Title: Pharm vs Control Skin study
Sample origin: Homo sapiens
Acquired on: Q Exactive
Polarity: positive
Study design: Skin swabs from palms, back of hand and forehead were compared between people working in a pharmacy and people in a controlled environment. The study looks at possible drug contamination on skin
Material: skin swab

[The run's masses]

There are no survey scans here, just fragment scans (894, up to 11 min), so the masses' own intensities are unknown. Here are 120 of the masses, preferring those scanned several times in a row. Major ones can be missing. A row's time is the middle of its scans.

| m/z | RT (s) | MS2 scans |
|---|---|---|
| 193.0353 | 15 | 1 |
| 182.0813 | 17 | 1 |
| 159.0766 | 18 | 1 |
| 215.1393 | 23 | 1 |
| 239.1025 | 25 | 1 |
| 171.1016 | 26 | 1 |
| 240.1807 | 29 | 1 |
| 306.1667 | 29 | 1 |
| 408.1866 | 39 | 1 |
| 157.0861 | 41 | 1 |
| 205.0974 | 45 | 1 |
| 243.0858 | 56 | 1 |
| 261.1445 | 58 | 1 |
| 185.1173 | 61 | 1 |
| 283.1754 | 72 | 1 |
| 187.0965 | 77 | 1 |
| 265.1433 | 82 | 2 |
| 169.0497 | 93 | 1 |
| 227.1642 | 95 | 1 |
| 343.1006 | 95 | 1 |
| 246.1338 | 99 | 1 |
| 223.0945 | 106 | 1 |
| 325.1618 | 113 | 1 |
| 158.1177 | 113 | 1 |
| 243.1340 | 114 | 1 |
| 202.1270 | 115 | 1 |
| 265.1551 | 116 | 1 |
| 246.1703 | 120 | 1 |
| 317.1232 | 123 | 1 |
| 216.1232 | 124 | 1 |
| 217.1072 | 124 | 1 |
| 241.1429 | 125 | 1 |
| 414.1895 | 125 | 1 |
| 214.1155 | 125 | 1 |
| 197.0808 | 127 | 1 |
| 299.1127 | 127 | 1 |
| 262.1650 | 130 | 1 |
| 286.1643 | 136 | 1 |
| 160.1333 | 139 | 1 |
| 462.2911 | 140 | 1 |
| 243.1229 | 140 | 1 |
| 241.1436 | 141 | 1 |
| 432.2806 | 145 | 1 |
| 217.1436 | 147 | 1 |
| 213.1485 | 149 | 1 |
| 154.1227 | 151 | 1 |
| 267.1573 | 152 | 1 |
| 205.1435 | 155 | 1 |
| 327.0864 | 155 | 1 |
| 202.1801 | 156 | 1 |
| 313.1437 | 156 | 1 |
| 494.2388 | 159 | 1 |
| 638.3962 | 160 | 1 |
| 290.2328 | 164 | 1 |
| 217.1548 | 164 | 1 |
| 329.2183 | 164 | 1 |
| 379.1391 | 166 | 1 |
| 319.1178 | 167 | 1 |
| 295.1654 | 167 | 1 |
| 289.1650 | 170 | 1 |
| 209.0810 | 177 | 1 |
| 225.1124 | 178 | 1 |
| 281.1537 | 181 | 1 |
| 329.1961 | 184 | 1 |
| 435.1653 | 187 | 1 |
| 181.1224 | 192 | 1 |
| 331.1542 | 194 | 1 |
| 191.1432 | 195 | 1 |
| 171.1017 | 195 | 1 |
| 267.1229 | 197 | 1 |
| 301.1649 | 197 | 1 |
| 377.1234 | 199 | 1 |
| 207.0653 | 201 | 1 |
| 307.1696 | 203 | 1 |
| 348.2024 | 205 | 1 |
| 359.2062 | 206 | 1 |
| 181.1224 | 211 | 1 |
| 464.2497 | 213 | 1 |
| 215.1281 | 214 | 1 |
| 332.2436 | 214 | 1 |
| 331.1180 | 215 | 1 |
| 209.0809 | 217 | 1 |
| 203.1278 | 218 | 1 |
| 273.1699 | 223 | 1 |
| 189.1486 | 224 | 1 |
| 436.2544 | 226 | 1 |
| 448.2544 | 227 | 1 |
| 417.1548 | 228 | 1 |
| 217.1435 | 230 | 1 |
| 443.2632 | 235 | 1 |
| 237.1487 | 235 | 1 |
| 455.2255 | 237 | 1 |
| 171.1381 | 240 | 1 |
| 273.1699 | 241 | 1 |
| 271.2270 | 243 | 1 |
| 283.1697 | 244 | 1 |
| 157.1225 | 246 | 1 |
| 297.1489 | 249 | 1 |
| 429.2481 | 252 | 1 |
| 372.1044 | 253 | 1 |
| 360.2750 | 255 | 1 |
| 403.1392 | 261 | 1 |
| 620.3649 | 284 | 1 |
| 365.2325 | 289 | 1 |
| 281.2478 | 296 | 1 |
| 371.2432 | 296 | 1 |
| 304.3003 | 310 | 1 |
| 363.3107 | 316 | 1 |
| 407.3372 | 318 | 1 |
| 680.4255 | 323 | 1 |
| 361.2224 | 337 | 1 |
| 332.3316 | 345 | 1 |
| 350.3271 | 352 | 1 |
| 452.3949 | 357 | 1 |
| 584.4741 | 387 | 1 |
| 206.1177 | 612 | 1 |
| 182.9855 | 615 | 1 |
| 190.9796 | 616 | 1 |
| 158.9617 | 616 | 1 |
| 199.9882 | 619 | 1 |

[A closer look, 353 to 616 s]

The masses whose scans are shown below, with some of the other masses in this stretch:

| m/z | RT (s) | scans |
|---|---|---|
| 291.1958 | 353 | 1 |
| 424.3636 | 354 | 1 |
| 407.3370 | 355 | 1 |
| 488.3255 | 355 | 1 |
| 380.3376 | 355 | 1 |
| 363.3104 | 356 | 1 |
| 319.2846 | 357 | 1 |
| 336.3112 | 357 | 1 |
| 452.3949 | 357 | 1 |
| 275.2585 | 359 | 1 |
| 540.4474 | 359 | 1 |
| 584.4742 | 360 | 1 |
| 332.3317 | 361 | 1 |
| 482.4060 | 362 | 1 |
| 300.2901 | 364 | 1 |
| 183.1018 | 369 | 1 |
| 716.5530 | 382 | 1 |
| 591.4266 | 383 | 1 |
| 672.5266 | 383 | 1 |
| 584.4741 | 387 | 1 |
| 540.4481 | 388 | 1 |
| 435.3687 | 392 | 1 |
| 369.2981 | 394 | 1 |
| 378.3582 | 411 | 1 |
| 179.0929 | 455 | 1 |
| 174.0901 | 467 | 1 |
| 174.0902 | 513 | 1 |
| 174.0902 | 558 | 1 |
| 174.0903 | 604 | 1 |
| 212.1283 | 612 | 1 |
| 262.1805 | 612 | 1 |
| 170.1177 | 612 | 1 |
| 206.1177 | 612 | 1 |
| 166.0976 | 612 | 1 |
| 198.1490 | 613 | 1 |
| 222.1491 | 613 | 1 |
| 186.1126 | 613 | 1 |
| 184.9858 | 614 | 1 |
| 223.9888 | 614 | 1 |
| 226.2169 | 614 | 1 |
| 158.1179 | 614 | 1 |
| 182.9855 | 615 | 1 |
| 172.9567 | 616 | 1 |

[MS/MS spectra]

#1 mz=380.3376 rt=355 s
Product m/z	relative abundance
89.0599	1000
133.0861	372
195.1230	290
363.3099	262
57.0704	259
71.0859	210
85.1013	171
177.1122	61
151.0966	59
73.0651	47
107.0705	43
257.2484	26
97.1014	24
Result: [M+NH4]+ of C20H42O5; probably 3,6,9,12-Tetraoxatetracosan-1-ol, CCCCCCCCCCCCOCCOCCOCCOCCO or a near isomer.
Annotated peaks: 57.0704: C4H9+; 71.0859: C5H11+; 73.0651: C4H9O+; 85.1013: C6H13+; 107.0705: C4H11O3+; 151.0966: C6H15O4+; 195.1230: C8H19O5+ (C12H27N lost); 363.3099: C20H43O5+ (NH3 lost)

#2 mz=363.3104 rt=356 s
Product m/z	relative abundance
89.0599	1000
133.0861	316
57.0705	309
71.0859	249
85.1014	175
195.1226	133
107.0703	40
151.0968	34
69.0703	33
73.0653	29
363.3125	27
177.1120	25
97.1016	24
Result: Appears at about the same time as scan 1, and the two masses fit one molecule, C20H42O5, as [M+NH4]+ there and [M+H]+ here. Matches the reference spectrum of 3,6,9,12-Tetraoxatetracosan-1-ol. Formula C20H42O5, ion [M+H]+, structure CCCCCCCCCCCCOCCOCCOCCOCCO. Chain isomers are possible.
Annotated peaks: 57.0705: C4H9+; 69.0703: C5H9+; 71.0859: C5H11+; 73.0653: C4H9O+; 85.1014: C6H13+; 97.1016: C7H13+; 107.0703: C4H11O3+; 151.0968: C6H15O4+; 195.1226: C8H19O5+ (C12H24 lost); 363.3125: C20H43O5+ precursor

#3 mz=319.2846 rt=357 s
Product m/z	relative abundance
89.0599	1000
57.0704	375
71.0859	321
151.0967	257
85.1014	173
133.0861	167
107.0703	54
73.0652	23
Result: Triethylene Glycol Monododecyl Ether, C18H38O4, [M+H]+, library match (level 2). SMILES C(COCCO)OCCOCCCCCCCCCCCC The spectrum does not place double bonds or branches.
Annotated peaks: 57.0704: C4H9+; 71.0859: C5H11+; 73.0652: C4H9O+; 85.1014: C6H13+; 107.0703: C4H11O3+; 151.0967: C6H15O4+ (C12H24 lost)

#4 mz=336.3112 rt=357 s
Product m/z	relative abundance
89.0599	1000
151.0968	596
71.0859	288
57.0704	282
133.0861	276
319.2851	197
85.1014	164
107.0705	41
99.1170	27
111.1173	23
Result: Elutes with scan 3, and the two masses fit one molecule, C18H38O4, as [M+H]+ there and [M+NH4]+ here. [M+NH4]+ of C18H38O4; probably Triethylene Glycol Monododecyl Ether, CCCCCCCCCCCCOCCOCCOCCO or a near isomer.
Annotated peaks: 57.0704: C4H9+; 71.0859: C5H11+; 85.1014: C6H13+; 107.0705: C4H11O3+; 151.0968: C6H15O4+ (C12H27N lost); 319.2851: C18H39O4+ (NH3 lost)

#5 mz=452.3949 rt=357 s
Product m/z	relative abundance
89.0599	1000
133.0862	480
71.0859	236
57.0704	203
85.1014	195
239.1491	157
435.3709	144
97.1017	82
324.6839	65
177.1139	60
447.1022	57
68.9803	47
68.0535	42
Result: Tentatively CCCCCCCCCCCCCCOCCOCCOCCOCCOCCO or a related isomer (C24H50O6, [M+NH4]+).
Annotated peaks: 57.0704: C4H9+; 71.0859: C5H11+; 85.1014: C6H13+; 97.1017: C7H13+; 239.1491: C10H23O6+

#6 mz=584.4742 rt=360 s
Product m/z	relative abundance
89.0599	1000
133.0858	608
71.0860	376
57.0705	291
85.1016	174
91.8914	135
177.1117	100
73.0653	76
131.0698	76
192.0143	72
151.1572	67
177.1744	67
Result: Tentatively CCCCCCCCCCCCCCOCCOCCOCCOCCOCCOCCOCCOCCO or a related isomer (C30H62O9, [M+NH4]+).
Annotated peaks: 57.0705: C4H9+; 71.0860: C5H11+; 73.0653: C4H9O+; 85.1016: C6H13+; 89.0599: C4H9O2+; 131.0698: C6H11O3+; 133.0858: C6H13O3+; 177.1117: C8H17O4+

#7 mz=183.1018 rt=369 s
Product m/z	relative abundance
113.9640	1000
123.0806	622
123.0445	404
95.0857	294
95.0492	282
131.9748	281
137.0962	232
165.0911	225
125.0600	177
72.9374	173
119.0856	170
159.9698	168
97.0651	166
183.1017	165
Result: C10H15O3+; most likely C10H14O3 as [M+H]+. No structure assigned.
Annotated peaks: 95.0492: C6H7O+ (C4H8O2 lost); 95.0857: C7H11+ (C3H4O3 lost); 97.0651: C6H9O+ (C4H6O2 lost); 119.0856: C9H11+ (CH2O2 + H2O lost); 123.0445: C7H7O2+ (C3H8O lost); 123.0806: C8H11O+ (C2H4O2 lost); 125.0600: C7H9O2+ (C3H6O lost); 137.0962: C9H13O+ (CH2O2 lost); 165.0911: C10H13O2+ (H2O lost); 183.1017: C10H15O3+ precursor

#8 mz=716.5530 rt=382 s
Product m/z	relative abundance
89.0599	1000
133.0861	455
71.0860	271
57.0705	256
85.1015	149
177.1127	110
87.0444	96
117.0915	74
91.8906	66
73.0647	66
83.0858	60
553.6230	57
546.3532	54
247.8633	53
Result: Tentatively CCCCCCCCCCCCCCOCCOCCOCCOCCOCCOCCOCCOCCOCCOCCOCCO or a related isomer (C36H74O12, [M+NH4]+).
Annotated peaks: 57.0705: C4H9+; 71.0860: C5H11+; 73.0647: C4H9O+; 83.0858: C6H11+; 85.1015: C6H13+; 87.0444: C4H7O2+; 89.0599: C4H9O2+; 117.0915: C6H13O2+; 133.0861: C6H13O3+; 177.1127: C8H17O4+

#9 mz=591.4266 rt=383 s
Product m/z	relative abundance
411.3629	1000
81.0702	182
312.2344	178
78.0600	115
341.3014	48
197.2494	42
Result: Ion formula probably C35H59O7+. A better scan would help confirm this.
Annotated peaks: 81.0702: C6H9+; 411.3629: C29H47O+ (C6H12O6 lost)

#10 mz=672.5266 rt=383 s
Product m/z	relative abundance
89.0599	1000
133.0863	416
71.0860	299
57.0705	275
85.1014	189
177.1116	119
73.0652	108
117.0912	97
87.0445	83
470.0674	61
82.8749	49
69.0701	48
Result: Tentatively CCCCCCCCCCCCCCOCCOCCOCCOCCOCCOCCOCCOCCOCCOCCO or a related isomer (C34H70O11, [M+NH4]+). Class: Organooxygen compounds.
Annotated peaks: 57.0705: C4H9+; 69.0701: C5H9+; 71.0860: C5H11+; 73.0652: C4H9O+; 85.1014: C6H13+; 87.0445: C4H7O2+; 89.0599: C4H9O2+; 117.0912: C6H13O2+; 133.0863: C6H13O3+; 177.1116: C8H17O4+

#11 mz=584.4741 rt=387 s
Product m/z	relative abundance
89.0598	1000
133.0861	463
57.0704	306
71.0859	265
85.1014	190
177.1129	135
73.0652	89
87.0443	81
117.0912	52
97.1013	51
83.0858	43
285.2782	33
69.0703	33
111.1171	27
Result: Tentatively CCCCCCCCCCCCCCOCCOCCOCCOCCOCCOCCOCCOCCO or a related isomer (C30H62O9, [M+NH4]+).
Annotated peaks: 57.0704: C4H9+; 71.0859: C5H11+; 73.0652: C4H9O+; 83.0858: C6H11+; 85.1014: C6H13+; 87.0443: C4H7O2+; 89.0598: C4H9O2+; 97.1013: C7H13+; 117.0912: C6H13O2+; 133.0861: C6H13O3+; 177.1129: C8H17O4+

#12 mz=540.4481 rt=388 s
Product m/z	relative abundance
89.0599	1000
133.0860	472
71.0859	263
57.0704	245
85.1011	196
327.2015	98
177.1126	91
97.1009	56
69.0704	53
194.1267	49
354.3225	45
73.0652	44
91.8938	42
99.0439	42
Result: Tentatively CCCCCCCCCCCCCCOCCOCCOCCOCCOCCOCCOCCO or a related isomer (C28H58O8, [M+NH4]+). Class: Organooxygen compounds.
Candidates for C28H58O8 [M+NH4]+, with the chance of each: CCCCCCCCCCCCCCOCCOCCOCCOCCOCCOCCOCCO 0.41; none of these 0.59
Annotated peaks: 57.0704: C4H9+; 69.0704: C5H9+; 71.0859: C5H11+; 73.0652: C4H9O+; 85.1011: C6H13+; 97.1009: C7H13+; 99.0439: C5H7O2+; 327.2015: C14H31O8+

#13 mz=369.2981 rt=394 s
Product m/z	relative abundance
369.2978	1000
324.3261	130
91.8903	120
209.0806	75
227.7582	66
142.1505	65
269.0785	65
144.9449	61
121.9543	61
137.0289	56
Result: The ion is C20H42NaO4+. This ion alone may not settle the call.

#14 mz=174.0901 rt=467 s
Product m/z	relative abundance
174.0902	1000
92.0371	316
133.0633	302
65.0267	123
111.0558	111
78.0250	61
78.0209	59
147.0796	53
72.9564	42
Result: Neutral losses: HCN to 147.0796.

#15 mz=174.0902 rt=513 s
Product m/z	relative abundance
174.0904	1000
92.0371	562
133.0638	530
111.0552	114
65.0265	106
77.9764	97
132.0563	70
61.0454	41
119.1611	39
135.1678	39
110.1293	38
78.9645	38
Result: By mass alone: 132.0563 C7H6N3+.

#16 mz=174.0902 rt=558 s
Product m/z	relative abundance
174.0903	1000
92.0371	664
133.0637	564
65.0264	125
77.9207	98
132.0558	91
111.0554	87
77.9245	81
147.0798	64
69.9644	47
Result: By mass alone: 132.0558 C7H6N3+.

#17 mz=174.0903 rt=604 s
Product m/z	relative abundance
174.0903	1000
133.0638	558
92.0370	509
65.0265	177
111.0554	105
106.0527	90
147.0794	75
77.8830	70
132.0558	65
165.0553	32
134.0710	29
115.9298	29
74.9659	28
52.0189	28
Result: Neutral losses: HCN to 147.0794. By mass alone: 134.0710 C7H8N3+, 132.0558 C7H6N3+.

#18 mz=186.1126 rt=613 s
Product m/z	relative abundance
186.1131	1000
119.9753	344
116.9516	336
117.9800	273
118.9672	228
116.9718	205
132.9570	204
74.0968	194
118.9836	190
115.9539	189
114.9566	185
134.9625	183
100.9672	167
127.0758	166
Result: The ion is C9H16NO3+. A better scan would help confirm this.

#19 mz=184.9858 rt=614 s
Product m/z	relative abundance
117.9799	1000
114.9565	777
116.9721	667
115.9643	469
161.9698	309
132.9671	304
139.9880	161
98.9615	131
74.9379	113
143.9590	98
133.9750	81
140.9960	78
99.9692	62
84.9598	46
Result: Likely inorganic or metal-containing ion.

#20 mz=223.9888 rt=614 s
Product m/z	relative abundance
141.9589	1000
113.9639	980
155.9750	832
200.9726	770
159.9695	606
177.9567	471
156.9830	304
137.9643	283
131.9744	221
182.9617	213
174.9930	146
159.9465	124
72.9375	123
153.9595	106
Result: Likely inorganic or metal-containing ion.

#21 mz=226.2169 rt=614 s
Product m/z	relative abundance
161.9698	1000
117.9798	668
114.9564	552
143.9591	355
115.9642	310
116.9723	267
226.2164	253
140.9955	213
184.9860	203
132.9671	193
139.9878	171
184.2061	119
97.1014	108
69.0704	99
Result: Ion formula probably C14H28NO+. This spectrum alone may not be enough to confirm it. Some main peaks are unassigned, so the spectrum may be mixed.

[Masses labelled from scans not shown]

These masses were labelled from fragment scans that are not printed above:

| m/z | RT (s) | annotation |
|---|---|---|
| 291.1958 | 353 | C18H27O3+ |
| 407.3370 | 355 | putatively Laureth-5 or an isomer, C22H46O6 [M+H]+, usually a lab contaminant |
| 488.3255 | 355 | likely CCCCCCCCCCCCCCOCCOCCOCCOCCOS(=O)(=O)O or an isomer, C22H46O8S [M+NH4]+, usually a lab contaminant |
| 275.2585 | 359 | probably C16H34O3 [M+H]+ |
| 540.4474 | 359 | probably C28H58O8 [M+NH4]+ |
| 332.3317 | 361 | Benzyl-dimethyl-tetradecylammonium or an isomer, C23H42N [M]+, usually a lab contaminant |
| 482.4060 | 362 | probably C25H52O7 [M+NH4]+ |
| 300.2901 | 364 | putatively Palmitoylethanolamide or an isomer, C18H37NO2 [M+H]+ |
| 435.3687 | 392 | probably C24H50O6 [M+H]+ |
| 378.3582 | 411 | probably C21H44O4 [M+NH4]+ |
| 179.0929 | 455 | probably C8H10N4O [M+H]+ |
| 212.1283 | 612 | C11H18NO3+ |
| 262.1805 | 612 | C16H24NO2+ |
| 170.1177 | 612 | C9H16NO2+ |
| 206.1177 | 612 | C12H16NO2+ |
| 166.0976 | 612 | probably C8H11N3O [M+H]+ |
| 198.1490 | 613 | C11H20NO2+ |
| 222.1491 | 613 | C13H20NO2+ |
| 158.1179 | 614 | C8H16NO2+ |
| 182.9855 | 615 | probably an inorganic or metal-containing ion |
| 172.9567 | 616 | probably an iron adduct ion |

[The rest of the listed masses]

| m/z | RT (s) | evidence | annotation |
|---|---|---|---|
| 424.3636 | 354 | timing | probably [M+NH4]+ of the molecule that gives 407.3370 (putatively Laureth-5 or an isomer), usually a lab contaminant |
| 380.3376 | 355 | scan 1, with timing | probably [M+NH4]+ of the molecule that gives 363.3104 (putatively 3,6,9,12-Tetraoxatetracosan-1-ol or an isomer), usually a lab contaminant |
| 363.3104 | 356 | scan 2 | putatively 3,6,9,12-Tetraoxatetracosan-1-ol or an isomer, C20H42O5 [M+H]+, usually a lab contaminant |
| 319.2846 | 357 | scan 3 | putatively Triethylene Glycol Monododecyl Ether or an isomer, C18H38O4 [M+H]+, usually a lab contaminant |
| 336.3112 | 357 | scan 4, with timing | probably [M+NH4]+ of the molecule that gives 319.2846 (putatively Triethylene Glycol Monododecyl Ether or an isomer), usually a lab contaminant |
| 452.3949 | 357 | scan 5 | tentatively CCCCCCCCCCCCCCOCCOCCOCCOCCOCCO or an isomer, C24H50O6 [M+NH4]+, usually a lab contaminant |
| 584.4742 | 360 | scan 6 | tentatively CCCCCCCCCCCCCCOCCOCCOCCOCCOCCOCCOCCOCCO or an isomer, C30H62O9 [M+NH4]+, usually a lab contaminant |
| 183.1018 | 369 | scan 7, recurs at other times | probably C10H14O3 [M+H]+ (perhaps background, or a peak's tail) |
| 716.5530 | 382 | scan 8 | tentatively CCCCCCCCCCCCCCOCCOCCOCCOCCOCCOCCOCCOCCOCCOCCOCCO or an isomer, C36H74O12 [M+NH4]+, usually a lab contaminant |
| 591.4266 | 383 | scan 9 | tentatively C35H59O7+ |
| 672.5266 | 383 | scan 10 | tentatively CCCCCCCCCCCCCCOCCOCCOCCOCCOCCOCCOCCOCCOCCOCCO or an isomer, C34H70O11 [M+NH4]+, usually a lab contaminant |
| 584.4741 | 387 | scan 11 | tentatively CCCCCCCCCCCCCCOCCOCCOCCOCCOCCOCCOCCOCCO or an isomer, C30H62O9 [M+NH4]+, usually a lab contaminant |
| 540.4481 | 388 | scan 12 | tentatively CCCCCCCCCCCCCCOCCOCCOCCOCCOCCOCCOCCO or an isomer, C28H58O8 [M+NH4]+, usually a lab contaminant |
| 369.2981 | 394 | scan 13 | probably C20H42NaO4+ |
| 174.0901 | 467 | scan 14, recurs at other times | not assigned (perhaps background, or a peak's tail) |
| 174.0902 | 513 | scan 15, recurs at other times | not assigned (perhaps background, or a peak's tail) |
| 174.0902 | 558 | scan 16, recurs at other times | not assigned (perhaps background, or a peak's tail) |
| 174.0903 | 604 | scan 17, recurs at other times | not assigned (perhaps background, or a peak's tail) |
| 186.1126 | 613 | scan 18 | probably C9H16NO3+ |
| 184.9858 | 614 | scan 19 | probably an inorganic or metal-containing ion |
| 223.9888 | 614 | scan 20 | probably an inorganic or metal-containing ion |
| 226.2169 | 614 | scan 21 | tentatively C14H28NO+ (the spectrum may be mixed) |

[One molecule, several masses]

- At 355 s, 2 masses probably come from one molecule, putatively Laureth-5 or an isomer (C22H46O6), usually a lab contaminant: 407.3370 [M+H]+ and 424.3636 [M+NH4]+.
- At 356 s, 2 masses probably come from one molecule, putatively 3,6,9,12-Tetraoxatetracosan-1-ol or an isomer (C20H42O5), usually a lab contaminant: 363.3104 [M+H]+ and 380.3376 [M+NH4]+.
- At 357 s, 2 masses probably come from one molecule, putatively Triethylene Glycol Monododecyl Ether or an isomer (C18H38O4), usually a lab contaminant: 319.2846 [M+H]+ and 336.3112 [M+NH4]+.